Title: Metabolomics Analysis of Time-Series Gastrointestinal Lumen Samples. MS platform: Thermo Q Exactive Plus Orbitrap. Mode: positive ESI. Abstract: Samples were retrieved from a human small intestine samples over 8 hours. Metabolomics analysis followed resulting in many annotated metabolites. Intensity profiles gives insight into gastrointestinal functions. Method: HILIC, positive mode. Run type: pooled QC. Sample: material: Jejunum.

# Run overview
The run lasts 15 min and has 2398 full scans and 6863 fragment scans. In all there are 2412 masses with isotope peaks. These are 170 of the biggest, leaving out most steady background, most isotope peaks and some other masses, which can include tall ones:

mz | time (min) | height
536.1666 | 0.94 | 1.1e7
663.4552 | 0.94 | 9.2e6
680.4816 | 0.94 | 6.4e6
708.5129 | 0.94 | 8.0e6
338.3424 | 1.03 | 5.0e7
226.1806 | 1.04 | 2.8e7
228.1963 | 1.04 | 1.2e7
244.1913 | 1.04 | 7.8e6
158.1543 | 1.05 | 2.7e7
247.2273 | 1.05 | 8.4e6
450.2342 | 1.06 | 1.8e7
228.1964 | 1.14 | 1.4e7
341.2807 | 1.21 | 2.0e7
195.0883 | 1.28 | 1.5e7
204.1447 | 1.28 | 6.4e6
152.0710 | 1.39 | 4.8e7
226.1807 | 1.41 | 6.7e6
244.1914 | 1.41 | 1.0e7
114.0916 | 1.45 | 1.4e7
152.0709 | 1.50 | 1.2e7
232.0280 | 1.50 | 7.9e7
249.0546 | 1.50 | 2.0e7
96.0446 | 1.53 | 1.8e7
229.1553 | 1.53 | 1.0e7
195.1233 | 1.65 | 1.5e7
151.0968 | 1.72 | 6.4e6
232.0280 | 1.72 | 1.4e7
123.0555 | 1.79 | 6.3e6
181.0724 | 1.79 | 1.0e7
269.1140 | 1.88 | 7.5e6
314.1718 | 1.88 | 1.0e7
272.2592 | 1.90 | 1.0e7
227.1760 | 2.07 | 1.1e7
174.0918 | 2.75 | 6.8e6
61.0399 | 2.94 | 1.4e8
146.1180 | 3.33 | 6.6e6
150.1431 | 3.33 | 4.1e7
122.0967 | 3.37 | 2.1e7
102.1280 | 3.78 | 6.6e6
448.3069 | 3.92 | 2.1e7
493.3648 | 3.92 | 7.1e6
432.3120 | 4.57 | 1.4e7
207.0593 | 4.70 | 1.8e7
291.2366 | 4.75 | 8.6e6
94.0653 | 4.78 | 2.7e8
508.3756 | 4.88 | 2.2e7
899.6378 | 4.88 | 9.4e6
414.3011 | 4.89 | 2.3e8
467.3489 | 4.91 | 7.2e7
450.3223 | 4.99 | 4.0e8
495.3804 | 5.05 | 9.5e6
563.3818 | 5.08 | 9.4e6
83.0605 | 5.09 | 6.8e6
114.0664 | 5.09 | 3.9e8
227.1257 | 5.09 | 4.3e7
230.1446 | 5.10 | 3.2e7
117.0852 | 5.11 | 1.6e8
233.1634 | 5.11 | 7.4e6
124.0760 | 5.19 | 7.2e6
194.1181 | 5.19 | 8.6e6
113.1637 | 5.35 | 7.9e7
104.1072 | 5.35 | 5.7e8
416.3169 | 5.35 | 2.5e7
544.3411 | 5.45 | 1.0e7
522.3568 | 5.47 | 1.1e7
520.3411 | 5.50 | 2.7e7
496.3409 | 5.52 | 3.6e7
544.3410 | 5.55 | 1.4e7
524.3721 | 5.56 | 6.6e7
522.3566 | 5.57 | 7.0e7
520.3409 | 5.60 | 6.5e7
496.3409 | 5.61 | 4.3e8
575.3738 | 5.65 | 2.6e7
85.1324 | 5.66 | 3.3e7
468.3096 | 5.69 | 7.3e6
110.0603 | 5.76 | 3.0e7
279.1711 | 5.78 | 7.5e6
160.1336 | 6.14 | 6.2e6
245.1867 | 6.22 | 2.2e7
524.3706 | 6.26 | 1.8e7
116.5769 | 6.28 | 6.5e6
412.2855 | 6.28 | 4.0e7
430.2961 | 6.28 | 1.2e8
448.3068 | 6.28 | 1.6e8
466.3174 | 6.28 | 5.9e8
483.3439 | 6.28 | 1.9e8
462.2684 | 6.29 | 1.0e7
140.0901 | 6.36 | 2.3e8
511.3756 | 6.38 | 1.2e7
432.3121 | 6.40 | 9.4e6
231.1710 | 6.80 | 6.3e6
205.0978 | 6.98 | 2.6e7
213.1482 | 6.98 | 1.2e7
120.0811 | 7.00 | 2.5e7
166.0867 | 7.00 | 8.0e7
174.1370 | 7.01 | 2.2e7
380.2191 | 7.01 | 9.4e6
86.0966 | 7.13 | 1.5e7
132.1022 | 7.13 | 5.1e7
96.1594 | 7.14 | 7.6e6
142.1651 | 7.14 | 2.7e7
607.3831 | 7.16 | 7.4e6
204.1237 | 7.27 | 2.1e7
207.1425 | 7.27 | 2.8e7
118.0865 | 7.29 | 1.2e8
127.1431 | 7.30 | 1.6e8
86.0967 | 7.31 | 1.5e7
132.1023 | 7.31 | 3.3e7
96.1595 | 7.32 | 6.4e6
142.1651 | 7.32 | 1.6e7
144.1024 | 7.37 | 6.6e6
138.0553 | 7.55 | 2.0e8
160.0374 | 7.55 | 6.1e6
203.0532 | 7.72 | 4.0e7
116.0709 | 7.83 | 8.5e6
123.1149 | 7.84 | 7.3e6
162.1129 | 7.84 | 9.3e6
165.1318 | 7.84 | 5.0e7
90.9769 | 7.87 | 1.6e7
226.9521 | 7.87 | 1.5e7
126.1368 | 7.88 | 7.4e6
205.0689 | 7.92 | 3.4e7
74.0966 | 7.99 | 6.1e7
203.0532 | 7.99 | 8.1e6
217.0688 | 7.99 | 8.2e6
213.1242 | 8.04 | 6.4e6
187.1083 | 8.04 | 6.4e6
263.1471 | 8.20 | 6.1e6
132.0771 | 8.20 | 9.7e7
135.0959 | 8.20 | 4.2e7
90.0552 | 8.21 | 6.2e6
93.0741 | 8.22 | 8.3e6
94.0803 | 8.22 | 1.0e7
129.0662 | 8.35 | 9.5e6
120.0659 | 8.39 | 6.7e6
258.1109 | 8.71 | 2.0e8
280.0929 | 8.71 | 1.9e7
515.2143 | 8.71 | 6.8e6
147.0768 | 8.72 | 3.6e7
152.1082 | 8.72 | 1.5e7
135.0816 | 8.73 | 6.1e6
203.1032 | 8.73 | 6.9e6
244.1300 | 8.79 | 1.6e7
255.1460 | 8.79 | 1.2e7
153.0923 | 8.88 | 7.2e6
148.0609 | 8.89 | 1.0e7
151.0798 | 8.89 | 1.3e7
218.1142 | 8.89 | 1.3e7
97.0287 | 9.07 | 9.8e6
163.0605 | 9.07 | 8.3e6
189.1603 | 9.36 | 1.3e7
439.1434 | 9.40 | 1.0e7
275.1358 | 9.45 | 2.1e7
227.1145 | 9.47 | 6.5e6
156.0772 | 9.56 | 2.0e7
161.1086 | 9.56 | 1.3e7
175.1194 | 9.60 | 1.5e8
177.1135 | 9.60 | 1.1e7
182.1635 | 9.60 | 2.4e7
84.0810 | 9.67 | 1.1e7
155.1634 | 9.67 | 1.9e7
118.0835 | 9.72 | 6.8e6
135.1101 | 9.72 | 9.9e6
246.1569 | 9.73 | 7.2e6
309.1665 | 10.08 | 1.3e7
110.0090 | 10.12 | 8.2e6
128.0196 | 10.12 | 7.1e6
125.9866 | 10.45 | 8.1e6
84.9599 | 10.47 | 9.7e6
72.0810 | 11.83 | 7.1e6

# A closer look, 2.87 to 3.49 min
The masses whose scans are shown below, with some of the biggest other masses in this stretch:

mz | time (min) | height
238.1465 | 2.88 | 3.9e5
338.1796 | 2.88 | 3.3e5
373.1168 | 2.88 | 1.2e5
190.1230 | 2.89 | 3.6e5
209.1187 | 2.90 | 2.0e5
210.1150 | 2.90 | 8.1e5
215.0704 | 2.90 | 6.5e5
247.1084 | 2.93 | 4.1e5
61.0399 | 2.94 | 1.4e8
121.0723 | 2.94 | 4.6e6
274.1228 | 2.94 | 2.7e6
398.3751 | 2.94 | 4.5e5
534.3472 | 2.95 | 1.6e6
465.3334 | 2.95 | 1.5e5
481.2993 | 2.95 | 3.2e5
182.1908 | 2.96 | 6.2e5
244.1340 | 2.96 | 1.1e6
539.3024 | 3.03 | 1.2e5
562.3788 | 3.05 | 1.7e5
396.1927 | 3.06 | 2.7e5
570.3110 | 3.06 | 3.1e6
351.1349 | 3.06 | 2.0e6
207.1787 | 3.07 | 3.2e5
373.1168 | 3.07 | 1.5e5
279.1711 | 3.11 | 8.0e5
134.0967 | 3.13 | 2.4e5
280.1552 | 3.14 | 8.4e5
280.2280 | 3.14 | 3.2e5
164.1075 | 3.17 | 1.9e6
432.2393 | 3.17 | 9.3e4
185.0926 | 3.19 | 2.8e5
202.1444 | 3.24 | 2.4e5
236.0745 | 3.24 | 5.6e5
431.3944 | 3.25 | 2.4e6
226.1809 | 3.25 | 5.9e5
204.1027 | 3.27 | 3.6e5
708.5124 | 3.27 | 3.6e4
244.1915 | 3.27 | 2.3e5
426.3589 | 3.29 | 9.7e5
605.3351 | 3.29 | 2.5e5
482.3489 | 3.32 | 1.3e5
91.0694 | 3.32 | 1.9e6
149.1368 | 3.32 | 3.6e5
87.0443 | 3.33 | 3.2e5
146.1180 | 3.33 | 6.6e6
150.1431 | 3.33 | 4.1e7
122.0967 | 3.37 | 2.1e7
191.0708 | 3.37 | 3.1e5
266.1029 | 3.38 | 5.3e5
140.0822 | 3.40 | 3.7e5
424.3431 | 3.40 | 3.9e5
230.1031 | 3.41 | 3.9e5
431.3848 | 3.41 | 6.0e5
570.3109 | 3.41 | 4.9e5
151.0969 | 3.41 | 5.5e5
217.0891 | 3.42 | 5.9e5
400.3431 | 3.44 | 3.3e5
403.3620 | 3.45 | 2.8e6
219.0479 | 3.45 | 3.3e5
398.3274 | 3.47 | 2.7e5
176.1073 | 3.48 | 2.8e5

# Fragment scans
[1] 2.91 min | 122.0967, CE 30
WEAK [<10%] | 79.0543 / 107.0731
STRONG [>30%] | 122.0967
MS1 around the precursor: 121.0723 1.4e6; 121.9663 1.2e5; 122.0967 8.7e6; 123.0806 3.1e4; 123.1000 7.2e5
C8H12N+; most likely C8H11N as [M+H]+. No structure assigned. A better scan would help confirm this. (p = 0.76).
Chance of each structure for C8H11N [M+H]+: 2,4,6-Trimethylpyridine, Cc1cc(C)nc(C)c1 37% | 3,5-Xylidine, Cc1cc(C)cc(N)c1 12% | 2,6-Xylidine, Cc1cccc(C)c1N 4% | none of these 47%
Assigned peaks: 79.0543 C6H7+ (C2H5N lost) | 107.0731 C7H9N+• | 122.0967 precursor

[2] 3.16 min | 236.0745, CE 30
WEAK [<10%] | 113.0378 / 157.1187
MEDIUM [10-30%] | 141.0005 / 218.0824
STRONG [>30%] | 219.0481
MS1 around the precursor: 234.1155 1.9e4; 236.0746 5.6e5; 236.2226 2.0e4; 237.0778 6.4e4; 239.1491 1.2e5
Ion formula probably C12H14NO2S+. (p = 0.70).
Assigned peaks: 141.0005 C6H5O2S+ (C6H9N lost) | 219.0481 C12H11O2S+ (NH3 lost)

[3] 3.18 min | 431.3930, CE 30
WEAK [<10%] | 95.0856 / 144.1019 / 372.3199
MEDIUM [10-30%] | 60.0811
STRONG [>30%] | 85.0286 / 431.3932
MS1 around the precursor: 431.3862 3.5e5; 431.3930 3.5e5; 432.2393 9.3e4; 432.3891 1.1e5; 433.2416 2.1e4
Small ions: 85.0286 C4H5O2+, 60.0811 C3H10N+. Often a marker: 85.0286 (the acylcarnitine marker); isomers are possible. The spectrum may be mixed.

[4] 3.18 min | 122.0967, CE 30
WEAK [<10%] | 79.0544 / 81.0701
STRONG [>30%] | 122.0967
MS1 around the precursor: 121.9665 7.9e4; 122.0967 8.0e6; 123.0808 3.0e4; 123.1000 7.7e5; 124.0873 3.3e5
Composition C8H12N+; not identified further. A better scan would help confirm this. (p = 0.98).
Assigned peaks: 79.0544 C6H7+ (C2H5N lost) | 81.0701 C6H9+ (C2H3N lost) | 122.0967 precursor

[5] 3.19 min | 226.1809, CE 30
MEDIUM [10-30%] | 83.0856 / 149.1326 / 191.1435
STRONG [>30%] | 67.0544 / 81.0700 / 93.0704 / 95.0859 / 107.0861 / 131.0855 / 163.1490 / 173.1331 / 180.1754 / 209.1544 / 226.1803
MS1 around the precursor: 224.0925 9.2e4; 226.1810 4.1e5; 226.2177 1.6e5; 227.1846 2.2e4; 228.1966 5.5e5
Composition C13H24NO2+; not identified further. (p = 1.00).
Assigned peaks: 67.0544 C5H7+ | 81.0700 C6H9+ | 83.0856 C6H11+ | 93.0704 C7H9+ | 95.0859 C7H11+ | 107.0861 C8H11+ | 131.0855 C10H11+ | 149.1326 C11H17+ (C2H7NO2 lost) | 163.1490 C12H19+ (CH5NO2 lost) | 173.1331 C13H17+ (2 H2O + NH3 lost) | 180.1754 C12H22N+ (CH2O2 lost) | 191.1435 C13H19O+ (H2O + NH3 lost) | 209.1544 C13H21O2+ (NH3 lost) | 226.1803 precursor

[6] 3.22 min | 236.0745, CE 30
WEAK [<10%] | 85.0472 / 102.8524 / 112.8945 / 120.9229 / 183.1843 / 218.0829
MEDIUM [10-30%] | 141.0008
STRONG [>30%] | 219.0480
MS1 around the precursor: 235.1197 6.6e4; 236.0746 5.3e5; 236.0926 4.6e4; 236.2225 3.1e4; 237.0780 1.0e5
Likely Diphenylsulfone, O=S(=O)(c1ccccc1)c1ccccc1 (C12H10O2S, [M+NH4]+). (p = 0.87).
Chance of each structure for C12H10O2S [M+NH4]+: Diphenylsulfone, O=S(=O)(c1ccccc1)c1ccccc1 87% | none of these 13%
Assigned peaks: 141.0008 C6H5O2S+ (piece *S(=O)(=O)c1ccccc1) | 219.0480 C12H11O2S+ (NH3 lost)

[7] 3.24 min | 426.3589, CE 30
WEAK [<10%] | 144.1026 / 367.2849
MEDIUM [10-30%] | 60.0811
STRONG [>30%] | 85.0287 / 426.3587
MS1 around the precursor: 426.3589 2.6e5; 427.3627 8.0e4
acylcarnitine; CAR 18:1; C25H47NO4; [M+H]+.
Assigned peaks: 60.0811 C3H10N+ | 85.0287 C4H5O2+ | 426.3587 precursor

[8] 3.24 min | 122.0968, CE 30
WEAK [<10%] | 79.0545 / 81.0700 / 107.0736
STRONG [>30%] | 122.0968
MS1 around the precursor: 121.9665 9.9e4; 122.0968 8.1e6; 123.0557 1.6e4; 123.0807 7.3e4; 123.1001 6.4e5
Composition C8H12N+; not identified further. (p = 1.00).
Assigned peaks: 79.0545 C6H7+ (C2H5N lost) | 81.0700 C6H9+ (C2H3N lost) | 107.0736 C7H9N+• | 122.0968 precursor

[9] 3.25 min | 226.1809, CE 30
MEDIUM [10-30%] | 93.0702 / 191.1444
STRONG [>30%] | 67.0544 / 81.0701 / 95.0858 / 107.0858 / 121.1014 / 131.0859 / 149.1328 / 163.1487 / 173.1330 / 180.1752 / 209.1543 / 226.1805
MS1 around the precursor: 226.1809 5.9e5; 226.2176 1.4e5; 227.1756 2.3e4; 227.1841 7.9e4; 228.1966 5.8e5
Level 3: related to the [M+H-H2O]+ ion of Brassylic acid, O=C(O)CCCCCCCCCCCC(=O)O, with +HN -O (-0.9840 Da). Ion formula C13H24NO2+. The link is tentative.
Assigned peaks: 81.0701 C6H9+ | 93.0702 C7H9+ | 95.0858 C7H11+ | 107.0858 C8H11+ | 121.1014 C9H13+ | 131.0859 C10H11+ | 149.1328 C11H17+ (C2H7NO2 lost) | 163.1487 C12H19+ (CH5NO2 lost) | 173.1330 C13H17+ (2 H2O + NH3 lost) | 180.1752 C12H22N+ (CH2O2 lost) | 191.1444 C13H19O+ (H2O + NH3 lost) | 209.1543 C13H21O2+ (NH3 lost) | 226.1805 precursor

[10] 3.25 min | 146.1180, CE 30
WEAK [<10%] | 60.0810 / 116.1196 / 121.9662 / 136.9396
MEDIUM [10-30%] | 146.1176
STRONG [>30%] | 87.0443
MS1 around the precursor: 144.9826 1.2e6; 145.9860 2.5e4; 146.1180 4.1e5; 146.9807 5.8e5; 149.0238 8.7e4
Likely Acetylcholine, CC(=O)OCC[N+](C)(C)C (C7H16NO2, [M]+). (p = 0.81). Likely class: Organonitrogen compounds.
Chance of each structure for C7H16NO2 [M]+: Acetylcholine, CC(=O)OCC[N+](C)(C)C 81% | none of these 19%
Assigned peaks: 60.0810 C3H10N+ protonated trimethylamine | 87.0443 C4H7O2+ (piece *CCOC(C)=O) | 146.1176 precursor

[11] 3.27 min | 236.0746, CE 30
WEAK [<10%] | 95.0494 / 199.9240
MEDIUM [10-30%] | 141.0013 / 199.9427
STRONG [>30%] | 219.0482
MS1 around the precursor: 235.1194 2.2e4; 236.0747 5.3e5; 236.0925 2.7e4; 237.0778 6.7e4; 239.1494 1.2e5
C12H10O2S, seen as [M+NH4]+; assigned to Diphenylsulfone, O=S(=O)(c1ccccc1)c1ccccc1. (p = 0.94). Likely class: Benzene and substituted derivatives.
Chance of each structure for C12H10O2S [M+NH4]+: Diphenylsulfone, O=S(=O)(c1ccccc1)c1ccccc1 94% | none of these 6%
Assigned peaks: 95.0494 C6H7O+ | 141.0013 C6H5O2S+ (piece *S(=O)(=O)c1ccccc1) | 219.0482 C12H11O2S+ (NH3 lost)

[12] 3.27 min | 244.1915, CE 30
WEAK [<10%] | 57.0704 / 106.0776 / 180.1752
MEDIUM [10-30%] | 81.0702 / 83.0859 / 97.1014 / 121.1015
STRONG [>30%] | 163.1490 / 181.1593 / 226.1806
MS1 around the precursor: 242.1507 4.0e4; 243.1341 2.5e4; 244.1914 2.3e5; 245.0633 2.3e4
C13H26NO3+; most likely C13H25NO3 as [M+H]+. No structure assigned. (p = 0.96). Likely class: Fatty Acyls.
Chance of each structure for C13H25NO3 [M+H]+: 12-formamidododecanoic acid, O=CNCCCCCCCCCCCC(=O)O 16% | N-Undecanoylglycine, CCCCCCCCCCC(=O)NCC(=O)O 9% | 13-amino-13-oxotridecanoic acid, NC(=O)CCCCCCCCCCCC(=O)O (in silico) 3% | none of these 72%
Assigned peaks: 57.0704 C4H9+ | 81.0702 C6H9+ | 83.0859 C6H11+ | 97.1014 C7H13+ | 121.1015 C9H13+ | 163.1490 C12H19+ | 180.1752 C12H22N+ (CH2O2 + H2O lost) | 181.1593 C12H21O+ (CH5NO2 lost) | 226.1806 C13H24NO2+ (H2O lost)

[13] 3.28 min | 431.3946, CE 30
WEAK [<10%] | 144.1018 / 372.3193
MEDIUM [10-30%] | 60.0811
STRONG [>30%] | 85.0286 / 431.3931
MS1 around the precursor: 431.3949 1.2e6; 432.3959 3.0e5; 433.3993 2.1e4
Small ions: 85.0286 C4H5O2+, 60.0811 C3H10N+. Often a marker: 85.0286 (the acylcarnitine marker); isomers are possible.

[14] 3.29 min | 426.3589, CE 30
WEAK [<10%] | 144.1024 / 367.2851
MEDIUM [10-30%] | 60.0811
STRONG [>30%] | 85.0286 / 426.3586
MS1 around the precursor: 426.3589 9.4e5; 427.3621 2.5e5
Composition C25H48NO4+; not identified further. (p = 1.00). Likely class: Fatty Acyls.
Assigned peaks: 60.0811 C3H10N+ | 85.0286 C4H5O2+ | 426.3586 precursor

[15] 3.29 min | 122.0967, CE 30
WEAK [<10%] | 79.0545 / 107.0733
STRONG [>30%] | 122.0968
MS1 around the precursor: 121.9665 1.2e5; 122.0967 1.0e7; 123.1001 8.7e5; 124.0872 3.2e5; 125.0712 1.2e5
C8H12N+; most likely C8H11N as [M+H]+. No structure assigned. A better scan would help confirm this. (p = 0.82).
Chance of each structure for C8H11N [M+H]+: 2,4,6-Trimethylpyridine, Cc1cc(C)nc(C)c1 33% | 2,4-Dimethylaniline, Cc1ccc(N)c(C)c1 12% | 3,5-Xylidine, Cc1cc(C)cc(N)c1 9% | none of these 46%
Assigned peaks: 79.0545 C6H7+ (C2H5N lost) | 107.0733 C7H9N+• | 122.0968 precursor

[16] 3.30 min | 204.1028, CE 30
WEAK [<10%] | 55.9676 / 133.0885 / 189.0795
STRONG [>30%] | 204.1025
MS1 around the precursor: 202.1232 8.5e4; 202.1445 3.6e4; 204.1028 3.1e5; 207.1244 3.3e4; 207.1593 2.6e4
Ion formula probably C12H14NO2+. (p = 0.71).
Chance of each structure for C12H13NO2 [M+H]+: 7-(Dimethylamino)-4-methylcoumarin, Cc1cc(=O)oc2cc(N(C)C)ccc12 34% | 4,6-dimethyl-7-(methylamino)chromen-2-one, CNc1cc2oc(=O)cc(C)c2cc1C 5% | 7-(dimethylamino)-3-methylchromen-2-one, Cc1cc2ccc(N(C)C)cc2oc1=O 5% | none of these 56%
Assigned peaks: 189.0795 C11H11NO2+• | 204.1025 precursor

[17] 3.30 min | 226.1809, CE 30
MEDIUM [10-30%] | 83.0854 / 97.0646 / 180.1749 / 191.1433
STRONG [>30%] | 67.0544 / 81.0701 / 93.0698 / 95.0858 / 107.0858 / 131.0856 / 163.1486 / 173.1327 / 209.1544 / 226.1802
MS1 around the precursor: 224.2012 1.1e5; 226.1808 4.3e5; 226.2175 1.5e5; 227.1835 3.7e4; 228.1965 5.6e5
Composition C13H24NO2+; not identified further. (p = 0.99).
Assigned peaks: 67.0544 C5H7+ | 81.0701 C6H9+ | 83.0854 C6H11+ | 93.0698 C7H9+ | 95.0858 C7H11+ | 97.0646 C6H9O+ | 107.0858 C8H11+ | 131.0856 C10H11+ | 163.1486 C12H19+ (CH5NO2 lost) | 173.1327 C13H17+ (2 H2O + NH3 lost) | 180.1749 C12H22N+ (CH2O2 lost) | 191.1433 C13H19O+ (H2O + NH3 lost) | 209.1544 C13H21O2+ (NH3 lost) | 226.1802 precursor

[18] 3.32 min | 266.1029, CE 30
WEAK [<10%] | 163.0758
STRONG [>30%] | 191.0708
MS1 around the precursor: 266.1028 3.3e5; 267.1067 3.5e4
Composition C13H16NO5+; not identified further. (p = 0.99).
Assigned peaks: 163.0758 C10H11O2+ | 191.0708 C11H11O3+ (C2H5NO2 lost)

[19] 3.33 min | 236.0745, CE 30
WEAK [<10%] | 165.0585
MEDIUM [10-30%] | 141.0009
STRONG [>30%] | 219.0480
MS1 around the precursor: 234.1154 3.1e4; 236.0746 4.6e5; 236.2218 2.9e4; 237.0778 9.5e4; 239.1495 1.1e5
Composition C12H14NO2S+; not identified further. (p = 1.00).
Assigned peaks: 141.0009 C6H5O2S+ (C6H9N lost) | 219.0480 C12H11O2S+ (NH3 lost)

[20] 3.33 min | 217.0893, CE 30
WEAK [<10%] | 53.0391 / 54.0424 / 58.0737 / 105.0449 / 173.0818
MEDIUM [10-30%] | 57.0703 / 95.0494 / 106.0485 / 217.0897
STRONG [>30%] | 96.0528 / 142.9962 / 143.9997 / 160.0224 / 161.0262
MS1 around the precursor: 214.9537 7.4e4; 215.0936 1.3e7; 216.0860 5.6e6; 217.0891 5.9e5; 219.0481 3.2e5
Reads as magnesium adduct ion (MgC4H16N3O4Na+). (p = 0.55)

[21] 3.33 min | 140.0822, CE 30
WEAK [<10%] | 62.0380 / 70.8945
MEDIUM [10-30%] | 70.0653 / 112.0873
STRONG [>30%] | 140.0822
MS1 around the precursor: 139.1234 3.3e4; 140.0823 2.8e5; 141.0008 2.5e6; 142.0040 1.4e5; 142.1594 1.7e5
C6H10N3O+; most likely C6H9N3O as [M+H]+. No structure assigned. (p = 0.86).
Assigned peaks: 70.0653 C4H8N+ (C2H2N2O lost) | 112.0873 C5H10N3+ (CO lost) | 140.0822 precursor

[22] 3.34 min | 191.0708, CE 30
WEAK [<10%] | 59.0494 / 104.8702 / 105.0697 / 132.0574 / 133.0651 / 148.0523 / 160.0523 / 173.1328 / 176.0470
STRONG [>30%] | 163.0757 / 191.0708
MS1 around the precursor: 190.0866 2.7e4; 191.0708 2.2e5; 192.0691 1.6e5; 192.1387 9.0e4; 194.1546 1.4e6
Comes out with scan 18, whose fragments include this mass, so it may be a piece formed before the scan. Going by this scan only: Composition C11H11O3+; not identified further. (p = 1.00). Likely class: Cinnamic acids and derivatives.
Assigned peaks: 105.0697 C8H9+ (C3H2O3 lost) | 148.0523 C9H8O2+• | 160.0523 C10H8O2+• | 163.0757 C10H11O2+ (CO lost) | 176.0470 C10H8O3+• | 191.0708 precursor

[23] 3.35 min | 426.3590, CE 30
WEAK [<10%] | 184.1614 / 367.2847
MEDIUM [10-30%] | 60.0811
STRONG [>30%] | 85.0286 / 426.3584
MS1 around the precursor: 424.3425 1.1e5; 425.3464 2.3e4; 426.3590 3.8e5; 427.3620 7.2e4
[M+H]+ of CAR 18:1, C25H47NO4 (rule-based lipid annotation). The chain is known only by its carbons and double bonds.
Assigned peaks: 60.0811 C3H10N+ | 85.0286 C4H5O2+ | 426.3584 precursor

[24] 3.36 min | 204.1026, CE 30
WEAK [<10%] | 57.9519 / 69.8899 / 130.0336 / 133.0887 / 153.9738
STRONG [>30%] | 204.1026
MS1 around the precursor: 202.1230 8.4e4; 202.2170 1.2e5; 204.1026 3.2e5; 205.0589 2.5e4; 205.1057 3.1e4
Composition C12H14NO2+; not identified further.

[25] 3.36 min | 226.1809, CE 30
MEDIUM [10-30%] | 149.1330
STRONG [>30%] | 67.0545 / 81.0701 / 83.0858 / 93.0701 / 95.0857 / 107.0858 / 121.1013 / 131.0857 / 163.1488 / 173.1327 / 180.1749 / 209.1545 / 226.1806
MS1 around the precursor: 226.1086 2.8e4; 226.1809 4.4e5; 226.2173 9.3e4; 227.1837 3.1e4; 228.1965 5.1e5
Composition C13H24NO2+; not identified further. (p = 0.99).
Assigned peaks: 67.0545 C5H7+ | 81.0701 C6H9+ | 83.0858 C6H11+ | 93.0701 C7H9+ | 95.0857 C7H11+ | 107.0858 C8H11+ | 121.1013 C9H13+ | 131.0857 C10H11+ | 149.1330 C11H17+ (C2H7NO2 lost) | 163.1488 C12H19+ (CH5NO2 lost) | 173.1327 C13H17+ (2 H2O + NH3 lost) | 180.1749 C12H22N+ (CH2O2 lost) | 209.1545 C13H21O2+ (NH3 lost) | 226.1806 precursor

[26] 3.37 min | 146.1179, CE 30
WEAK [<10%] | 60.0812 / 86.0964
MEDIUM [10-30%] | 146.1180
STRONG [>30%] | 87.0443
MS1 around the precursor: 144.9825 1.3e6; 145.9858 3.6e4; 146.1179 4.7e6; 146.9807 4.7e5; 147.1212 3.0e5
Tentatively Deoxycarnitine, C[N+](C)(C)CCCC(=O)O (C7H16NO2, [M]+). (p = 0.66).
Chance of each structure for C7H16NO2 [M]+: Deoxycarnitine, C[N+](C)(C)CCCC(=O)O 66% | Acetylcholine, CC(=O)OCC[N+](C)(C)C 16% | none of these 18%
Assigned peaks: 60.0812 C3H10N+ (C4H6O2 lost) | 86.0964 C5H12N+ (C2H4O2 lost) | 87.0443 C4H7O2+ (C3H9N lost) | 146.1180 precursor

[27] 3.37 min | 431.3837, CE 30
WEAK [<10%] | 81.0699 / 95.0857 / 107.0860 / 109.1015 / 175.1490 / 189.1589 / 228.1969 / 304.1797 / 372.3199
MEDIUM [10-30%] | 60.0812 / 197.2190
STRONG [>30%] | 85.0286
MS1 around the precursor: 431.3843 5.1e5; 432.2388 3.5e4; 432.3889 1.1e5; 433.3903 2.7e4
Small ions: 95.0857 C7H11+, 85.0286 C4H5O2+, 60.0812 C3H10N+. Often a marker: 85.0286 (the acylcarnitine marker); isomers are possible.

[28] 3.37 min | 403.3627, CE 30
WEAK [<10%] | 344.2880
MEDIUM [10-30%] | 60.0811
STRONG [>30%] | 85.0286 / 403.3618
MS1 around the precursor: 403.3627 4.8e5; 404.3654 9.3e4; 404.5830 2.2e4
Small ions: 85.0286 C4H5O2+, 60.0811 C3H10N+. Often a marker: 85.0286 (the acylcarnitine marker); isomers are possible.

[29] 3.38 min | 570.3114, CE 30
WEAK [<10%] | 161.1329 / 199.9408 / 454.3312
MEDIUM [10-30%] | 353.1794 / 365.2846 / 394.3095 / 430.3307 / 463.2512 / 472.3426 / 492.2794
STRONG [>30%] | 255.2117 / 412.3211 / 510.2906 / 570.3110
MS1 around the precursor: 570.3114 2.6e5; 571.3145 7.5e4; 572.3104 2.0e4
C29H48NO8S+; most likely C29H47NO8S as [M+H]+. No structure assigned. (p = 0.96).
Assigned peaks: 161.1329 C12H17+ | 255.2117 C19H27+ | 353.1794 C19H29O4S+ | 365.2846 C26H37O+ | 394.3095 C24H42O4+• | 412.3211 C27H42NO2+ | 463.2512 C26H39O5S+ | 472.3426 C29H46NO4+ (H2O4S lost) | 492.2794 C27H42NO5S+ (C2H6O3 lost) | 510.2906 C27H44NO6S+ (C2H4O2 lost) | 570.3110 precursor

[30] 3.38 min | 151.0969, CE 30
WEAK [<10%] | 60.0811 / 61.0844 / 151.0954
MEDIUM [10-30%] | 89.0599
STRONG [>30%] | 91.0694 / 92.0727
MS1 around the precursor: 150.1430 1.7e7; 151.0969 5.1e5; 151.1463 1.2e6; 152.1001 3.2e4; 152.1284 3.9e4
Composition C6H15O4+; not identified further. Some main peaks are unassigned, so the spectrum may be mixed. The spectrum may be mixed.

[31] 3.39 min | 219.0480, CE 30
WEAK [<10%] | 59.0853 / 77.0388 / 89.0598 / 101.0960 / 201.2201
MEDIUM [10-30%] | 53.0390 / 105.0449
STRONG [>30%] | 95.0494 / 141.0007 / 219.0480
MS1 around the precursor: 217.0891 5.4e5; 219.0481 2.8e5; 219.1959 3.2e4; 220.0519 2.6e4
C12H11O2S+; most likely C12H10O2S as [M+H]+. No structure assigned. (p = 1.00).
Chance of each structure for C12H10O2S [M+H]+: Diphenylsulfone, O=S(=O)(c1ccccc1)c1ccccc1 45% | none of these 55%
Assigned peaks: 53.0390 C4H5+ | 95.0494 C6H7O+ | 141.0007 C6H5O2S+ (C6H6 lost) | 219.0480 precursor

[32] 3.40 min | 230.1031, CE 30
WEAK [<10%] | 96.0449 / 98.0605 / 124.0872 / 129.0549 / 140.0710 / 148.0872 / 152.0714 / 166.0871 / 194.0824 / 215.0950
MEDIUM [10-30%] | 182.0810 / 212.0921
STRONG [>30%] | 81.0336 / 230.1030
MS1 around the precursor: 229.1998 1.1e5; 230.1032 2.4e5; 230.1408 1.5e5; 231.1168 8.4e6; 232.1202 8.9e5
Ion formula probably C10H16NO5+. (p = 0.70).
Chance of each structure for C10H17NO6 [M+H-H2O]+: C=CC(=O)N(C)C1C(O)OC(CO)C(O)C1O 10% | CC(=O)N(C(C)=O)C1COC(CO)C(O)C1O (in silico) 5% | none of these 85%
Assigned peaks: 81.0336 C5H5O+ | 96.0449 C5H6NO+ | 98.0605 C5H8NO+ | 129.0549 C6H9O3+ | 140.0710 C7H10NO2+ (C3H6O3 lost) | 152.0714 C8H10NO2+ (C2H6O3 lost) | 166.0871 C9H12NO2+ (CH2O2 + H2O lost) | 182.0810 C9H12NO3+ (CH4O2 lost) | 194.0824 C10H12NO3+ (2 H2O lost) | 212.0921 C10H14NO4+ (H2O lost) | 230.1030 precursor

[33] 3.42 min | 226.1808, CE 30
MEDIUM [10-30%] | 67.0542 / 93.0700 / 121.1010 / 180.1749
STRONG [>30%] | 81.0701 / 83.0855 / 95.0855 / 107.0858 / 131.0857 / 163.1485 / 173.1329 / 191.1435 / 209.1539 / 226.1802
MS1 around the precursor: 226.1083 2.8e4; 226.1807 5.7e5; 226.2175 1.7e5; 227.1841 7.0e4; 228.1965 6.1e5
Composition C13H24NO2+; not identified further. (p = 1.00).
Assigned peaks: 67.0542 C5H7+ | 81.0701 C6H9+ | 83.0855 C6H11+ | 93.0700 C7H9+ | 95.0855 C7H11+ | 107.0858 C8H11+ | 121.1010 C9H13+ | 131.0857 C10H11+ | 163.1485 C12H19+ (CH5NO2 lost) | 173.1329 C13H17+ (2 H2O + NH3 lost) | 180.1749 C12H22N+ (CH2O2 lost) | 191.1435 C13H19O+ (H2O + NH3 lost) | 209.1539 C13H21O2+ (NH3 lost) | 226.1802 precursor

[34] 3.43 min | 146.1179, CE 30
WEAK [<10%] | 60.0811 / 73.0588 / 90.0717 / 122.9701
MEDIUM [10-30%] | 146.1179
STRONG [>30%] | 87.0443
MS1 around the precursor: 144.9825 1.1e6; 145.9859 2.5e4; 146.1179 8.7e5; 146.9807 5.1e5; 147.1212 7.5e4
Composition C7H16NO2+; not identified further. (p = 1.00).
Assigned peaks: 60.0811 C3H10N+ (C4H6O2 lost) | 87.0443 C4H7O2+ (C3H9N lost) | 146.1179 precursor

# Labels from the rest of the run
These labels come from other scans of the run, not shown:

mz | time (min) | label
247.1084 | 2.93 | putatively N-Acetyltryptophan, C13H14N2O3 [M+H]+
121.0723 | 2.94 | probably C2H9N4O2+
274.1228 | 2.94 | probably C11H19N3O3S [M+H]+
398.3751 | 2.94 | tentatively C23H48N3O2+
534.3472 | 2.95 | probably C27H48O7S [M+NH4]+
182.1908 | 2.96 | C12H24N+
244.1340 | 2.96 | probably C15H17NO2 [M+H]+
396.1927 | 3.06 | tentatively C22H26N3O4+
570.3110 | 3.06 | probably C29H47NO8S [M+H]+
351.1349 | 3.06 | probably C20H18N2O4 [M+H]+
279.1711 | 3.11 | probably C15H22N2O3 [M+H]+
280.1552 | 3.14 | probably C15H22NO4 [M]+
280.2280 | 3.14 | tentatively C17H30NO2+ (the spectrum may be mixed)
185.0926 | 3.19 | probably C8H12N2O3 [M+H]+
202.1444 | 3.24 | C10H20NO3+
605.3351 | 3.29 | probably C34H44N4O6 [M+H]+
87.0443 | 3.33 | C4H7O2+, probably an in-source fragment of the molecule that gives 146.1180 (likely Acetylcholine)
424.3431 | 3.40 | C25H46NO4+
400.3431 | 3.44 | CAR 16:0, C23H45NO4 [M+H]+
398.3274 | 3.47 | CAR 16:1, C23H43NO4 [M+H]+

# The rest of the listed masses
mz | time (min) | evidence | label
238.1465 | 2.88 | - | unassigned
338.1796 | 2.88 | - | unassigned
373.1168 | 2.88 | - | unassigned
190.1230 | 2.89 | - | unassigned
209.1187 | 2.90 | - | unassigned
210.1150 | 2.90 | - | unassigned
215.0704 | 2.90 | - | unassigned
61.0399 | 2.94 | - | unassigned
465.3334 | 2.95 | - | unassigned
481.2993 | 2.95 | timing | probably [M+H-2H2O]+ of the molecule that gives 534.3472 (C27H48O7S)
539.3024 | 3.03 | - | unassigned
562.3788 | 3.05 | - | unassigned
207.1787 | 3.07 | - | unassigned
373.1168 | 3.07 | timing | probably [M+Na]+ of the molecule that gives 351.1349 (C20H18N2O4)
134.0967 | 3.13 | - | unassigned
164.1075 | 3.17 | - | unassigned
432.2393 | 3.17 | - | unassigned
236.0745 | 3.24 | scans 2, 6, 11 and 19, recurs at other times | likely Diphenylsulfone, C12H10O2S [M+NH4]+, usually a lab contaminant (perhaps background, or a peak's tail)
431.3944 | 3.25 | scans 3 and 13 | unassigned
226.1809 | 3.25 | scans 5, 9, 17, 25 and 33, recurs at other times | C13H24NO2+ (perhaps background, or a peak's tail)
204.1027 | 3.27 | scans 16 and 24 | tentatively C12H14NO2+
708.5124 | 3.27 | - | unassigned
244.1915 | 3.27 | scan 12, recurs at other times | probably C13H25NO3 [M+H]+ (perhaps background, or a peak's tail)
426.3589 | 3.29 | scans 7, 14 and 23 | CAR 18:1, C25H47NO4 [M+H]+
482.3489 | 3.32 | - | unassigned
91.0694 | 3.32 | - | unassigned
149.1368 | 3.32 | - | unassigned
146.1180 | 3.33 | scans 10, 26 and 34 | likely Acetylcholine, C7H16NO2 [M]+
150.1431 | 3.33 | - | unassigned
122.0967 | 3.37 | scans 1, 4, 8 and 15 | probably C8H11N [M+H]+
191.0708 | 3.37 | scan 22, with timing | C11H11O3+, probably an in-source fragment of the molecule that gives 266.1029 (C13H16NO5+)
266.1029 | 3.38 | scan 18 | C13H16NO5+
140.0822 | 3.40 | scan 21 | probably C6H9N3O [M+H]+
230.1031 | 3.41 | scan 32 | tentatively C10H16NO5+
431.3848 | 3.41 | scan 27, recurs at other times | unassigned (perhaps background, or a peak's tail)
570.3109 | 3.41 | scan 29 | probably C29H47NO8S [M+H]+
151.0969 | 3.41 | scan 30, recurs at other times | probably C6H15O4+ (the spectrum may be mixed) (perhaps background, or a peak's tail)
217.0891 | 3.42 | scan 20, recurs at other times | probably a magnesium adduct ion (perhaps background, or a peak's tail)
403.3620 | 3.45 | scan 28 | unassigned
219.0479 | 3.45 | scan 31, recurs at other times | probably C12H10O2S [M+H]+ (perhaps background, or a peak's tail)
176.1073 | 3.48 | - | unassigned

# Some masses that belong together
- At 2.95 min, 2 masses probably come from one molecule, C27H48O7S: 534.3472 [M+NH4]+ and 481.2993 [M+H-2H2O]+.
- At 3.06 min, 2 masses probably come from one molecule, C20H18N2O4: 351.1349 [M+H]+ and 373.1168 [M+Na]+.
- At 3.33 min, 2 masses probably come from one molecule, likely Acetylcholine (C7H16NO2): 146.1180 [M]+ and 87.0443 fragment.